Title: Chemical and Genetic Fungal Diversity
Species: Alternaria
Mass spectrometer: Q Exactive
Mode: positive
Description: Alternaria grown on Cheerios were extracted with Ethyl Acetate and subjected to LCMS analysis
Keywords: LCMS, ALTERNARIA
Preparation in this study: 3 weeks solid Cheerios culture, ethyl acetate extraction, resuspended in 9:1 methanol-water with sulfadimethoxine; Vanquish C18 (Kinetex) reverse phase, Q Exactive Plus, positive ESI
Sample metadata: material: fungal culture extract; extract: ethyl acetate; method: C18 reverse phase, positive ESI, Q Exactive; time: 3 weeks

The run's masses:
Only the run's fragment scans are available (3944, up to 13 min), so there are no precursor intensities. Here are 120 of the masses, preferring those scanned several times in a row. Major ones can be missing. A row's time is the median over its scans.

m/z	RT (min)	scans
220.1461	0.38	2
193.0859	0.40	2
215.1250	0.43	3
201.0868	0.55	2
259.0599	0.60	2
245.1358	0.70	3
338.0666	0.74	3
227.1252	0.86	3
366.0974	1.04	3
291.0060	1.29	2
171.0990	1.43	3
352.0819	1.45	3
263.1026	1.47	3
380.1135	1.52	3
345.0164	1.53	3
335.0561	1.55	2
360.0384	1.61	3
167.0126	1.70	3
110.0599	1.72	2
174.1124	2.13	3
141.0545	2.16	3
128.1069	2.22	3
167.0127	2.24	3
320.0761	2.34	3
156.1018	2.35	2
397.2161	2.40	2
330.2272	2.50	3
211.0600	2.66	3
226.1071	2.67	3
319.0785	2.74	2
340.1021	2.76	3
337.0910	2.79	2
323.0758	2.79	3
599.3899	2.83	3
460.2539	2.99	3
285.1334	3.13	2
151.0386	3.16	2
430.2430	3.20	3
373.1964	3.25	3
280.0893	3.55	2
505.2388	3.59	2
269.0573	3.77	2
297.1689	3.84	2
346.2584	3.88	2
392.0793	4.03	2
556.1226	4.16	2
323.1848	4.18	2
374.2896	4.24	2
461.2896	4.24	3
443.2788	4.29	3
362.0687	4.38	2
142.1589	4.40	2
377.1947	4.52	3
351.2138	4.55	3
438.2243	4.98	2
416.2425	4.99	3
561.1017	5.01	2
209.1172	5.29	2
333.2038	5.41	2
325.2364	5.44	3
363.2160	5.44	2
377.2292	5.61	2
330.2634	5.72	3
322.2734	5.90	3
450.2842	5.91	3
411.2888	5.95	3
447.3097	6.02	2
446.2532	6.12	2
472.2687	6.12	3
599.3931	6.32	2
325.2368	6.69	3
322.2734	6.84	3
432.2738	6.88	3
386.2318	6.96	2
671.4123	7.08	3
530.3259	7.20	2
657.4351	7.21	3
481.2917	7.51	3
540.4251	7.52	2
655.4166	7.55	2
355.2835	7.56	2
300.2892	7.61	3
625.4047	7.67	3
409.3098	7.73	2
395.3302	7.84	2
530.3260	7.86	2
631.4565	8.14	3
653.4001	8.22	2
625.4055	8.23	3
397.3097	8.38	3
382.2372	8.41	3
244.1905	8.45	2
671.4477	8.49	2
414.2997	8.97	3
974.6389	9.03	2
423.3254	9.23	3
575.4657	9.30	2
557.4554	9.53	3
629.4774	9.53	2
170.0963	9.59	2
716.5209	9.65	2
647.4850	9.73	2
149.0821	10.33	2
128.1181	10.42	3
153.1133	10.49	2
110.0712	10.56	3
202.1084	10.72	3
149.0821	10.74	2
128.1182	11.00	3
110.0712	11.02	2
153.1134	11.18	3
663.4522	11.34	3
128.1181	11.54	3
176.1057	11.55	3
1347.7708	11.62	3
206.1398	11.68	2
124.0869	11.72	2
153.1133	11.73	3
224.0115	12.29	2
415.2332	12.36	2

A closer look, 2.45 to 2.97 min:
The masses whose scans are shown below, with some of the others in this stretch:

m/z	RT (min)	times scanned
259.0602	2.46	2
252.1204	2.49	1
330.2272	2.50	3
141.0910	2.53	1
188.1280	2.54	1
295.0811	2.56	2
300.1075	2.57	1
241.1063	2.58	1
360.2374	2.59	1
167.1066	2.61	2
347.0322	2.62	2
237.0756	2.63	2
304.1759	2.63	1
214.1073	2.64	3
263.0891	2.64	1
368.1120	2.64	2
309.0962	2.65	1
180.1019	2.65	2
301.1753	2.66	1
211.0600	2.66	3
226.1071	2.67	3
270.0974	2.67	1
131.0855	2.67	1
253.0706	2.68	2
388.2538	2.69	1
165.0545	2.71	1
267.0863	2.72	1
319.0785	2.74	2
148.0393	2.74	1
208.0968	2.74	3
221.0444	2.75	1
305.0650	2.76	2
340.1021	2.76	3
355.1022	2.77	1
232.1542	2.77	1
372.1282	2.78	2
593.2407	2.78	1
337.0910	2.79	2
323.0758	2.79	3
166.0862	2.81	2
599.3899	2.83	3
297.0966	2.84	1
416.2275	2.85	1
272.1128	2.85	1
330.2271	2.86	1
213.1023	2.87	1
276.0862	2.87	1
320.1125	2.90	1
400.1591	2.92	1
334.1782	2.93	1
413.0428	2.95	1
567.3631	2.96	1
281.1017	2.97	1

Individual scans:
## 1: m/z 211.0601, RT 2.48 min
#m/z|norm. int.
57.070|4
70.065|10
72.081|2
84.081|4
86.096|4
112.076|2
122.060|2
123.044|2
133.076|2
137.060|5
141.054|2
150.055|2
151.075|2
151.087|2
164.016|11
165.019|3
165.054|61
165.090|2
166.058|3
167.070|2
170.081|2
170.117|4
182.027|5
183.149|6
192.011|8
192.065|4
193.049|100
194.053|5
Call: Mass differences fit H2O to 193.049, CH2O2 to 165.054. Fragments with one fitting formula: 137.060 C8H9O2+. No formula scored well. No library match.

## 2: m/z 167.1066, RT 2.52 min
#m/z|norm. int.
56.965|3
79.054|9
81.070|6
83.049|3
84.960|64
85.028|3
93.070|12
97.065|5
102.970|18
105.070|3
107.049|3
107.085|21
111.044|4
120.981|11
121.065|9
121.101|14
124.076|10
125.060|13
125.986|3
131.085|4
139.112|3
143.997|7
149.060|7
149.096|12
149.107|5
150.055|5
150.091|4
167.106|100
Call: Ion C10H15O2+, likely [M+H]+ of C10H14O2; structure open.

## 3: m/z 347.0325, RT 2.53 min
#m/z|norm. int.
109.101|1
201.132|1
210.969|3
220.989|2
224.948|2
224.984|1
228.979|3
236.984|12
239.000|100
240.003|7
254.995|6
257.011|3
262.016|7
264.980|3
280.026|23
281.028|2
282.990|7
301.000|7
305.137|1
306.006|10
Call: Likely iron adduct ion: FeC14H15N2O5+. Estimated probability 0.74.

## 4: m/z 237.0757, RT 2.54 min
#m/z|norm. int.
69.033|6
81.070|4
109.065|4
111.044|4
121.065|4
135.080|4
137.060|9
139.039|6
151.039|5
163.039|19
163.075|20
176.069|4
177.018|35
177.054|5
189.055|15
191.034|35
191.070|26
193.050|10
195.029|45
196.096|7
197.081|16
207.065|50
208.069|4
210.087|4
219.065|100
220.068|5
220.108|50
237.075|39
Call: Ion C12H13O5+, likely [M+H]+ of C12H12O5; structure open. Estimated probability 0.71.
Annotated peaks: 237.075 C12H13O5+ (precursor); 219.065 C12H11O4+ (loss of H2O); 207.065 C11H11O4+ (loss of CH2O); 195.029 C9H7O5+ (loss of C3H6); 193.050 C10H9O4+ (loss of C2H4O); 191.070 C11H11O3+ (loss of CH2O2); 191.034 C10H7O4+ (loss of C2H6O); 189.055 C11H9O3+ (loss of CH4O2); 177.054 C10H9O3+ (loss of C2H4O2); 177.018 C9H5O4+ (loss of C3H8O); 163.075 C10H11O2+ (loss of C2H2O3); 163.039 C9H7O3+ (loss of C3H6O2); 151.039 C8H7O3+ (loss of C4H6O2); 139.039 C7H7O3+ (loss of C5H6O2); 137.060 C8H9O2+ (loss of C4H4O3); 135.080 C9H11O+ (loss of C3H2O4); 111.044 C6H7O2+ (loss of C6H6O3); 81.070 C6H9+ (loss of C6H4O5); 69.033 C4H5O+ (loss of C8H8O4)

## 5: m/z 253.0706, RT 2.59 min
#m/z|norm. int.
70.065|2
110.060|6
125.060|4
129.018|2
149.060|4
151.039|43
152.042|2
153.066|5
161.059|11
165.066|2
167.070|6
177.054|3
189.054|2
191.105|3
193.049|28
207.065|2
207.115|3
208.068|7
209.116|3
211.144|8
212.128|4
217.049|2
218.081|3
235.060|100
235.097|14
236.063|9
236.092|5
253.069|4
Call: Ion C12H13O6+, likely [M+H]+ of C12H12O6; structure open. Estimated probability 0.96.
Ranked candidates for C12H12O6 [M+H]+: Cc1cc(O)cc2c1C(=O)CC(O)(CC(=O)O)O2 (in silico) 10%; 5-(2,4-dihydroxy-6-methylphenyl)-3,5-dioxopentanoic acid, Cc1cc(O)cc(O)c1C(=O)CC(=O)CC(=O)O 6%; CC1(O)CC(=O)c2c(CC(=O)O)cc(O)cc2O1 (in silico) 6%; something else 78%
Annotated peaks: 253.069 C12H13O6+ (precursor); 235.060 C12H11O5+ (loss of H2O); 193.049 C10H9O4+ (loss of C2H4O2); 167.070 C9H11O3+ (loss of C3H2O3); 161.059 C10H9O2+ (loss of C2H4O4); 151.039 C8H7O3+ (loss of C4H6O3)

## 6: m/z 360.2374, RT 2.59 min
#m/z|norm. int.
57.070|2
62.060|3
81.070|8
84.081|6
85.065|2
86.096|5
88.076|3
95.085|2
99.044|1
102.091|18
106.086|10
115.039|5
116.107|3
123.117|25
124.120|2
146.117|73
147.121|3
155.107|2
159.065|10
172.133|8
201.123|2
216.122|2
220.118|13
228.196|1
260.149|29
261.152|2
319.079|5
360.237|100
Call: Ion C18H34NO6+, likely [M+H]+ of C18H33NO6; structure open. Estimated probability 0.97. Class: Fatty Acyls.
Ranked candidates for C18H33NO6 [M+H]+: COC(=O)CCC(=O)OCCOCCN1C(C)(C)CC(O)CC1(C)C (in silico) 13%; COC(=O)CCC(=O)OC1CC(C)(C)N(OCC(C)(C)O)C(C)(C)C1 7%; something else 80%
Annotated peaks: 360.237 C18H34NO6+ (precursor); 260.149 C12H22NO5+ (loss of C6H12O); 220.118 C9H18NO5+ (loss of C9H16O); 172.133 C9H18NO2+ (loss of C9H16O4); 159.065 C7H11O4+; 146.117 C7H16NO2+; 123.117 C9H15+; 116.107 C6H14NO+; 115.039 C5H7O3+; 106.086 C4H12NO2+; 102.091 C5H12NO+; 86.096 C5H12N+; 84.081 C5H10N+; 81.070 C6H9+

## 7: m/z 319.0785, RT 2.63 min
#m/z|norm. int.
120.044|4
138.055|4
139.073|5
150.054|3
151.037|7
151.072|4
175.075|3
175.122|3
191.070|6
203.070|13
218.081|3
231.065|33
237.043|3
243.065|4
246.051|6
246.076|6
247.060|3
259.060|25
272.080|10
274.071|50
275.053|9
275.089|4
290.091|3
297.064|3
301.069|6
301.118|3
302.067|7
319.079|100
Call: Ion formula C14H16NaO7+; adduct and structure open. This ion alone may not settle the call. Estimated probability 0.96.
Annotated peaks: 319.079 C14H16NaO7+ (precursor); 301.069 C14H14NaO6+ (loss of H2O); 275.089 C13H16NaO5+ (loss of CO2); 275.053 C12H12NaO6+ (loss of C2H4O); 259.060 C14H11O5+; 247.060 C13H11O5+; 246.051 C13H10O5+•; 243.065 C14H11O4+; 231.065 C13H11O4+; 203.070 C12H11O3+ (loss of C2H5NaO4); 191.070 C11H11O3+ (loss of C3H5NaO4); 175.075 C11H11O2+ (loss of C3H5NaO5); 151.072 C7H12NaO2+ (loss of C7H4O5); 151.037 C6H8NaO3+ (loss of C8H8O4); 139.073 C6H12NaO2+ (loss of C8H4O5)

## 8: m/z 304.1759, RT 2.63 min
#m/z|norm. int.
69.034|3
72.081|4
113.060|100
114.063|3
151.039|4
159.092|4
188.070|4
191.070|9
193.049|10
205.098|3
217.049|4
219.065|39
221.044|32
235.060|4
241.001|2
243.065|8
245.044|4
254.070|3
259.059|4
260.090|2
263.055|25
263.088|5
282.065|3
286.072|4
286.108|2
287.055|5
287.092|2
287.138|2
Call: Ion C14H26NO6+, likely [M+NH4]+ of C14H22O6; structure open. Estimated probability 0.77.
Ranked candidates for C14H22O6 [M+NH4]+: C=C(C)C(=O)OCCOCCOCCOC(=O)C(=C)C 43%; something else 57%
Annotated peaks: 191.070 C11H11O3+; 113.060 C6H9O2+ (loss of C8H17NO4)

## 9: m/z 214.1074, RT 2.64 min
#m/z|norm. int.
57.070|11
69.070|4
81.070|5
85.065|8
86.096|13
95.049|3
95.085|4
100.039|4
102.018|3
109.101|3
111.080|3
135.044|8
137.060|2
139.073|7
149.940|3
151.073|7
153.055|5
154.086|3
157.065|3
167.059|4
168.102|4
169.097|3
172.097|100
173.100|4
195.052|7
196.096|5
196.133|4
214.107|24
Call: Ion C10H16NO4+, likely [M+H]+ of C10H15NO4; structure open. Estimated probability 0.76.
Annotated peaks: 214.107 C10H16NO4+ (precursor); 196.096 C10H14NO3+ (loss of H2O); 172.097 C8H14NO3+ (loss of C2H2O); 153.055 C8H9O3+ (loss of C2H7NO); 135.044 C8H7O2+; 100.039 C4H6NO2+ (loss of C6H10O2); 95.085 C7H11+ (loss of C3H5NO4); 86.096 C5H12N+ (loss of C5H4O4); 85.065 C5H9O+ (loss of C5H7NO3); 81.070 C6H9+ (loss of C4H7NO4); 57.070 C4H9+ (loss of C6H7NO4)

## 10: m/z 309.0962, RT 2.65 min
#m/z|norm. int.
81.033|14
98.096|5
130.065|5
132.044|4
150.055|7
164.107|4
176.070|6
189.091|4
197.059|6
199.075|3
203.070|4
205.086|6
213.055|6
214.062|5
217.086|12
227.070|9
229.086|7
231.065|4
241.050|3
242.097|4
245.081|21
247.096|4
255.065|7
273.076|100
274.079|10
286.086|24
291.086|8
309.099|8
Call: Ion formula C15H17O7+; adduct and structure open. Estimated probability 1.00.
Annotated peaks: 309.099 C15H17O7+ (precursor); 291.086 C15H15O6+ (loss of H2O); 273.076 C15H13O5+ (loss of 2 H2O); 255.065 C15H11O4+ (loss of 3 H2O); 245.081 C14H13O4+ (loss of CH2O2 + H2O); 229.086 C14H13O3+ (loss of CH4O4); 227.070 C14H11O3+; 217.086 C13H13O3+ (loss of C2H4O4); 213.055 C13H9O3+; 205.086 C12H13O3+ (loss of C3H4O4); 197.059 C13H9O2+; 81.033 C5H5O+

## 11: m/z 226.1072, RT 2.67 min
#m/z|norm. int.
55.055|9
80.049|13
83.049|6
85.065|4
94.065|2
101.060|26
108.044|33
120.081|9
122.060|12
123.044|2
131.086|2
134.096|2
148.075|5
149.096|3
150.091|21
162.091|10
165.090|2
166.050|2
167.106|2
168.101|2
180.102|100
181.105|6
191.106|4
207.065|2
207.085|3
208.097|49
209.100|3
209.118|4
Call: Ion C11H16NO4+, likely [M+H]+ of C11H15NO4; structure open. Estimated probability 1.00.
Ranked candidates for C11H15NO4 [M+H]+: 5-[2-formyl-5-(hydroxymethyl)pyrrol-1-yl]pentanoic acid, O=Cc1ccc(CO)n1CCCCC(=O)O (in silico) 11%; something else 89%
Annotated peaks: 208.097 C11H14NO3+ (loss of H2O); 180.102 C10H14NO2+ (loss of CH2O2); 162.091 C10H12NO+ (loss of CH2O2 + H2O); 150.091 C9H12NO+ (loss of C2H4O3); 148.075 C9H10NO+ (loss of C2H6O3); 122.060 C7H8NO+ (loss of C4H8O3); 120.081 C8H10N+ (loss of C3H6O4); 108.044 C6H6NO+ (loss of C5H10O3); 101.060 C5H9O2+ (loss of C6H7NO2); 83.049 C5H7O+ (loss of C6H9NO3); 80.049 C5H6N+ (loss of C6H10O4); 55.055 C4H7+ (loss of C7H9NO4)

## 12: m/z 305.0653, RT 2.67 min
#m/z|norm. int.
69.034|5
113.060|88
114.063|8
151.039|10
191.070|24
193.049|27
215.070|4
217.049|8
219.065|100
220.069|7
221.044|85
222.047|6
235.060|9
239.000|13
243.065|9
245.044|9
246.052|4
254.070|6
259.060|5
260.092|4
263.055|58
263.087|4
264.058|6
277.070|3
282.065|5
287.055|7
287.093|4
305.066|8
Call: Ion formula C15H13O7+; adduct and structure open. Estimated probability 1.00.
Annotated peaks: 305.066 C15H13O7+ (precursor); 287.055 C15H11O6+ (loss of H2O); 263.055 C13H11O6+ (loss of C2H2O); 259.060 C14H11O5+ (loss of CH2O2); 245.044 C13H9O5+ (loss of C2H4O2); 243.065 C14H11O4+ (loss of CH2O3); 235.060 C12H11O5+ (loss of C3H2O2); 221.044 C11H9O5+ (loss of C4H4O2); 219.065 C12H11O4+ (loss of C3H2O3); 217.049 C12H9O4+ (loss of C3H4O3); 193.049 C10H9O4+ (loss of C5H4O3); 191.070 C11H11O3+ (loss of C4H2O4); 151.039 C8H7O3+ (loss of C7H6O4); 69.034 C4H5O+

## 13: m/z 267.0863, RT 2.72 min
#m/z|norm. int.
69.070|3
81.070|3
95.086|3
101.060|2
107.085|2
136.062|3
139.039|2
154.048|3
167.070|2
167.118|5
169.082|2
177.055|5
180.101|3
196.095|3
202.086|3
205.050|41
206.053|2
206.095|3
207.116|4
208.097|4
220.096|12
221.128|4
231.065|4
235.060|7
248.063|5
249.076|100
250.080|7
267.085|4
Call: Ion C13H15O6+, likely [M+H]+ of C13H14O6; structure open. Estimated probability 0.80.
Annotated peaks: 267.085 C13H15O6+ (precursor); 249.076 C13H13O5+ (loss of H2O); 235.060 C12H11O5+ (loss of CH4O); 205.050 C11H9O4+ (loss of C2H6O2); 177.055 C10H9O3+ (loss of C3H6O3)

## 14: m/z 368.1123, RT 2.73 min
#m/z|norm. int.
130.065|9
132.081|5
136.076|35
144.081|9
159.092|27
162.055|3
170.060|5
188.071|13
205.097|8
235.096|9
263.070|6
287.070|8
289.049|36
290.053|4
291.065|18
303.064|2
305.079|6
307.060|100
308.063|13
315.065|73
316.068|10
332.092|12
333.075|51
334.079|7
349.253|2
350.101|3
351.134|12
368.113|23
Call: Ion C20H18NO6+, likely [M+H]+ of C20H17NO6; structure open. Estimated probability 0.93.
Ranked candidates for C20H17NO6 [M+H]+: CC(O)C1(N)CC(=O)c2c(O)c3c(c(O)c2C1)C(=O)c1ccccc1C3=O (in silico) 9%; CC(=O)C1Cc2c(O)c3c(c(O)c2C(N)(O)C1)C(=O)c1ccccc1C3=O 5%; NCC(=O)C1Cc2c(O)c3c(c(O)c2C(O)C1)C(=O)c1ccccc1C3=O 5%; something else 81%
Annotated peaks: 368.113 C20H18NO6+ (precursor); 333.075 C20H13O5+ (loss of H2O + NH3); 332.092 C20H14NO4+ (loss of 2 H2O); 315.065 C20H11O4+ (loss of 2 H2O + NH3); 307.060 C18H11O5+ (loss of C2H7NO); 291.065 C18H11O4+ (loss of C2H7NO2); 287.070 C19H11O3+; 263.070 C17H11O3+ (loss of C3H7NO3); 188.071 C11H10NO2+ (loss of C9H8O4); 170.060 C11H8NO+ (loss of C9H10O5); 144.081 C10H10N+; 136.076 C8H10NO+; 132.081 C9H10N+; 130.065 C9H8N+

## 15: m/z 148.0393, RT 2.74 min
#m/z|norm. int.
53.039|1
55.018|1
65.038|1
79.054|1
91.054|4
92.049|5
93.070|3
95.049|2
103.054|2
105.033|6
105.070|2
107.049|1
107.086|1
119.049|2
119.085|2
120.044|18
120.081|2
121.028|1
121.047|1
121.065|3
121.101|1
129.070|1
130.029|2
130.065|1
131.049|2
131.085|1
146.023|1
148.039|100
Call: Ion formula C8H6NO2+; adduct and structure open. Estimated probability 1.00.
Ranked candidates for C8H5NO2 [M+H]+: Isatin, O=C1C(O)=Nc2ccccc21 11%; Phthalimide, O=C1N=C(O)c2ccccc21 9%; something else 80%
Annotated peaks: 148.039 C8H6NO2+ (precursor); 121.028 C7H5O2+ (loss of HCN); 120.044 C7H6NO+ (loss of CO); 105.033 C7H5O+ (loss of HNCO); 92.049 C6H6N+ (loss of C2O2); 55.018 C3H3O+ (loss of C5H3NO)

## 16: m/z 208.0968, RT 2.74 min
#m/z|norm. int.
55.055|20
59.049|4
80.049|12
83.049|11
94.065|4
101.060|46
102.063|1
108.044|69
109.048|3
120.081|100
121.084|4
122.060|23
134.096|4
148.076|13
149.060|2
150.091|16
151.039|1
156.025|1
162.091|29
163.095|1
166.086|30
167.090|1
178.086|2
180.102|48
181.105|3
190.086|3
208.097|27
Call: Ion formula C11H14NO3+; adduct and structure open. Estimated probability 0.99.
Ranked candidates: 5-[2-formyl-5-(hydroxymethyl)pyrrol-1-yl]pentanoic acid, O=Cc1ccc(CO)n1CCCCC(=O)O as [M+H-H2O]+ (in silico) 6%; CC(C)C1C(=O)OCc2ccc(C=O)n21 as [M+H]+ 6%; CC(CC(=O)O)Cn1c(C=O)ccc1CO as [M+H-H2O]+ (in silico) 3%; something else 85%
Annotated peaks: 208.097 C11H14NO3+ (precursor); 180.102 C10H14NO2+ (loss of CO); 166.086 C9H12NO2+ (loss of C2H2O); 162.091 C10H12NO+ (loss of CH2O2); 150.091 C9H12NO+ (loss of C2H2O2); 148.076 C9H10NO+ (loss of C2H4O2); 134.096 C9H12N+ (loss of C2H2O3); 122.060 C7H8NO+ (loss of C4H6O2); 120.081 C8H10N+ (loss of C3H4O3); 108.044 C6H6NO+ (loss of C5H8O2); 101.060 C5H9O2+ (loss of C6H5NO); 94.065 C6H8N+ (loss of C5H6O3); 83.049 C5H7O+ (loss of C6H7NO2); 80.049 C5H6N+ (loss of C6H8O3); 55.055 C4H7+ (loss of C7H7NO3)

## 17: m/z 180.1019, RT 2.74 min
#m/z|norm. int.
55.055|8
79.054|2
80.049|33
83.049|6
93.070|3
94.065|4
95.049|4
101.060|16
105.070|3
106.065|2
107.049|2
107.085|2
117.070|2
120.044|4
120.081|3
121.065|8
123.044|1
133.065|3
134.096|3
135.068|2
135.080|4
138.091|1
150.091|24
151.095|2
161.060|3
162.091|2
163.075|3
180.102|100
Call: Ion formula C10H14NO2+; adduct and structure open. Estimated probability 0.99.
Annotated peaks: 180.102 C10H14NO2+ (precursor); 163.075 C10H11O2+ (loss of NH3); 162.091 C10H12NO+ (loss of H2O); 150.091 C9H12NO+ (loss of CH2O); 138.091 C8H12NO+ (loss of C2H2O); 135.080 C9H11O+ (loss of CH3NO); 134.096 C9H12N+ (loss of CH2O2); 133.065 C9H9O+ (loss of CH5NO); 123.044 C7H7O2+ (loss of C3H7N); 121.065 C8H9O+ (loss of C2H5NO); 120.081 C8H10N+ (loss of C2H4O2); 120.044 C7H6NO+ (loss of C3H8O); 117.070 C9H9+ (loss of CH5NO2); 107.085 C8H11+ (loss of C2H3NO2); 107.049 C7H7O+ (loss of C3H7NO); 106.065 C7H8N+ (loss of C3H6O2); 105.070 C8H9+ (loss of C2H5NO2); 101.060 C5H9O2+ (loss of C5H5N); 95.049 C6H7O+ (loss of C4H7NO); 94.065 C6H8N+ (loss of C4H6O2); 93.070 C7H9+ (loss of C3H5NO2); 83.049 C5H7O+ (loss of C5H7NO); 80.049 C5H6N+ (loss of C5H8O2); 79.054 C6H7+ (loss of C4H7NO2); 55.055 C4H7+ (loss of C6H7NO2)

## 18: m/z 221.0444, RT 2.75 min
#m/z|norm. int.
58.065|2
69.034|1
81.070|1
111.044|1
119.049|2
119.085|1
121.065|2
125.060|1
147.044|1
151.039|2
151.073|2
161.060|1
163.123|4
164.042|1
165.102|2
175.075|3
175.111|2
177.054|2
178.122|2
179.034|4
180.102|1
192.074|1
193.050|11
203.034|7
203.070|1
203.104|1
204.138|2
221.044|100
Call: Ion formula C11H9O5+; adduct and structure open. Estimated probability 0.98.
Annotated peaks: 221.044 C11H9O5+ (precursor); 203.034 C11H7O4+ (loss of H2O); 193.050 C10H9O4+ (loss of CO); 179.034 C9H7O4+ (loss of C2H2O); 177.054 C10H9O3+ (loss of CO2); 151.039 C8H7O3+ (loss of C3H2O2); 147.044 C9H7O2+ (loss of C2H2O3); 121.065 C8H9O+ (loss of C3O4); 119.049 C8H7O+ (loss of C3H2O4); 69.034 C4H5O+ (loss of C7H4O4)

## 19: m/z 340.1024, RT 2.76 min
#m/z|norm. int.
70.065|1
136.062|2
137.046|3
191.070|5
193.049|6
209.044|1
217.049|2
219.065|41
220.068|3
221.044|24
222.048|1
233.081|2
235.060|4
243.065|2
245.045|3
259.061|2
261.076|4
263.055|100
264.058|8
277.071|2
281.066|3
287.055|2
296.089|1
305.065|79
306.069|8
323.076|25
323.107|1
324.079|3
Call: Ion C15H18NO8+, likely [M+NH4]+ of C15H14O8; structure open. Estimated probability 0.99.
Annotated peaks: 323.076 C15H15O8+ (loss of NH3); 305.065 C15H13O7+ (loss of H2O + NH3); 263.055 C13H11O6+ (loss of C2H7NO2); 261.076 C14H13O5+ (loss of CH5NO3); 221.044 C11H9O5+ (loss of C4H9NO3); 219.065 C12H11O4+ (loss of C3H7NO4); 193.049 C10H9O4+ (loss of C5H9NO4); 191.070 C11H11O3+ (loss of C4H7NO5)

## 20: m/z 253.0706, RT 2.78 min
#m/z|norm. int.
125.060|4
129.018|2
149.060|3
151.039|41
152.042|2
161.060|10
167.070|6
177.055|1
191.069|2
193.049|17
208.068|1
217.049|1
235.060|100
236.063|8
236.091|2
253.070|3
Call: Ion C12H13O6+, likely [M+H]+ of C12H12O6; structure open. Estimated probability 0.99.
Ranked candidates for C12H12O6 [M+H]+: Cc1cc(O)cc2c1C(=O)CC(O)(CC(=O)O)O2 (in silico) 10%; 5-(2,4-dihydroxy-6-methylphenyl)-3,5-dioxopentanoic acid, Cc1cc(O)cc(O)c1C(=O)CC(=O)CC(=O)O 6%; CC1(O)CC(=O)c2c(CC(=O)O)cc(O)cc2O1 (in silico) 6%; something else 78%
Annotated peaks: 253.070 C12H13O6+ (precursor); 235.060 C12H11O5+ (loss of H2O); 193.049 C10H9O4+ (loss of C2H4O2); 167.070 C9H11O3+ (loss of C3H2O3); 161.060 C10H9O2+ (loss of C2H4O4); 151.039 C8H7O3+ (loss of C4H6O3)

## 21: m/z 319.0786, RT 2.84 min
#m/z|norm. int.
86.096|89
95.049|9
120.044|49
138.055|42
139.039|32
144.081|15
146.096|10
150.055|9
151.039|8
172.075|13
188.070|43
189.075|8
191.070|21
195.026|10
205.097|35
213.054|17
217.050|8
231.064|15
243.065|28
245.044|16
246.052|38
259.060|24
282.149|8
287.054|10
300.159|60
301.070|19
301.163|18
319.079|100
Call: Fragments with one fitting formula: 144.081 C10H10N+, 139.039 C7H7O3+, 138.055 C7H8NO2+, 95.049 C6H7O+, 86.096 C5H12N+. Possible markers: 86.096 (leucine or isoleucine immonium). No formula scored well. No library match.

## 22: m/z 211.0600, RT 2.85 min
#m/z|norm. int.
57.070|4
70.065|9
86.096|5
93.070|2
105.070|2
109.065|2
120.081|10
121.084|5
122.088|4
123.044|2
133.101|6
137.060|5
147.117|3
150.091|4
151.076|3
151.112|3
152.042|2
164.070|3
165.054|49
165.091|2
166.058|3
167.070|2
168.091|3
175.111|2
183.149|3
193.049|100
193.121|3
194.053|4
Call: Ion C10H11O5+, likely [M+H]+ of C10H10O5; structure open. Estimated probability 0.94.
Annotated peaks: 193.049 C10H9O4+ (loss of H2O); 165.054 C9H9O3+ (loss of CH2O2); 137.060 C8H9O2+ (loss of C2H2O3)

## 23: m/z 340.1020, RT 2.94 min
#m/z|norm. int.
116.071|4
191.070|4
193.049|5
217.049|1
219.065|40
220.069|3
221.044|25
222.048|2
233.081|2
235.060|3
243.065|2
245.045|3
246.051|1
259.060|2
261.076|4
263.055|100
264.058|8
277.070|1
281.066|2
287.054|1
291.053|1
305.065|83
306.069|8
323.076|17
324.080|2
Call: Ion C15H18NO8+, likely [M+NH4]+ of C15H14O8; structure open. Estimated probability 0.99.
Annotated peaks: 323.076 C15H15O8+ (loss of NH3); 305.065 C15H13O7+ (loss of H2O + NH3); 263.055 C13H11O6+ (loss of C2H7NO2); 221.044 C11H9O5+ (loss of C4H9NO3); 219.065 C12H11O4+ (loss of C3H7NO4); 193.049 C10H9O4+ (loss of C5H9NO4); 191.070 C11H11O3+ (loss of C4H7NO5)

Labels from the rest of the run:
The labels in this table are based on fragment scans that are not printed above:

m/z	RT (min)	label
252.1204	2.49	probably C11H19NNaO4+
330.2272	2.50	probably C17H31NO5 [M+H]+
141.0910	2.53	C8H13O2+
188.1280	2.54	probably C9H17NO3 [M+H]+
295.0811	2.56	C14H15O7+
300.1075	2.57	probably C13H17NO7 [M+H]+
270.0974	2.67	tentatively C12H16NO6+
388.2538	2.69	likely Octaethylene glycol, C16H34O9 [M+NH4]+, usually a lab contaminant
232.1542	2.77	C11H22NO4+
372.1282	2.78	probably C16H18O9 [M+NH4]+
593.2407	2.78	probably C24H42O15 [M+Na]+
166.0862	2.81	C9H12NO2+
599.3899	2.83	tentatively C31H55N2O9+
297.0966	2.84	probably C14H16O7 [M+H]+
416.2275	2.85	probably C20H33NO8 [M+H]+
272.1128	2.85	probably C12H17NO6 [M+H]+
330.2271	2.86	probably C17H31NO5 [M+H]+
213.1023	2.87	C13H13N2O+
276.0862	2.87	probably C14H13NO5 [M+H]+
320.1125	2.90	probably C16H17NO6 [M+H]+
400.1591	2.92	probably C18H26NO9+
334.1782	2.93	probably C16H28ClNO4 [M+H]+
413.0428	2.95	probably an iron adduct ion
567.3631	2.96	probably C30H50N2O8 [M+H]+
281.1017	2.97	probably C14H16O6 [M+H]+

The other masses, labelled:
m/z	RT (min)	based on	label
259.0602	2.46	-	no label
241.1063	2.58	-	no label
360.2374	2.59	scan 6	probably C18H33NO6 [M+H]+
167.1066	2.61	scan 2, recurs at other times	probably C10H14O2 [M+H]+ (perhaps background, or a peak's tail)
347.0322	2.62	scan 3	probably an iron adduct ion
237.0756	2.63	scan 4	probably C12H12O5 [M+H]+
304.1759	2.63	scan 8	probably C14H22O6 [M+NH4]+
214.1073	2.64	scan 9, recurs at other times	probably C10H15NO4 [M+H]+ (perhaps background, or a peak's tail)
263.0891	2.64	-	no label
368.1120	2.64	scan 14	probably C20H17NO6 [M+H]+
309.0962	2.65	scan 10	C15H17O7+
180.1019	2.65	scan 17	C10H14NO2+
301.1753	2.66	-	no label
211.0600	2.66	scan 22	probably C10H10O5 [M+H]+
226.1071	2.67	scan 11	probably C11H15NO4 [M+H]+
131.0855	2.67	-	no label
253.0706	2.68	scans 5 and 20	probably C12H12O6 [M+H]+
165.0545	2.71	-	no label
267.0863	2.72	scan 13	probably C13H14O6 [M+H]+
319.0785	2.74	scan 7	probably C14H16NaO7+
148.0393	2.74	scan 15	C8H6NO2+
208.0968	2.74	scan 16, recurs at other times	C11H14NO3+ (perhaps background, or a peak's tail)
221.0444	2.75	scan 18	C11H9O5+
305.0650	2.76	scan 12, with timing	probably [M+H-H2O]+ of the molecule that gives 340.1021 (C15H14O8)
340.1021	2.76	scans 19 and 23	probably C15H14O8 [M+NH4]+
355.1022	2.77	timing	probably [M+H]+ of the molecule that gives 372.1282 (C16H18O9)
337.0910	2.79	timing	probably [M+H-H2O]+ of the molecule that gives 372.1282 (C16H18O9)
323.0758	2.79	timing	probably [M+H]+ of the molecule that gives 340.1021 (C15H14O8)

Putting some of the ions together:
- At 2.76 min, 3 masses probably come from one molecule, C15H14O8: 340.1021 [M+NH4]+, 323.0758 [M+H]+ and 305.0650 [M+H-H2O]+.
- At 2.78 min, 3 masses probably come from one molecule, C16H18O9: 372.1282 [M+NH4]+, 355.1022 [M+H]+ and 337.0910 [M+H-H2O]+.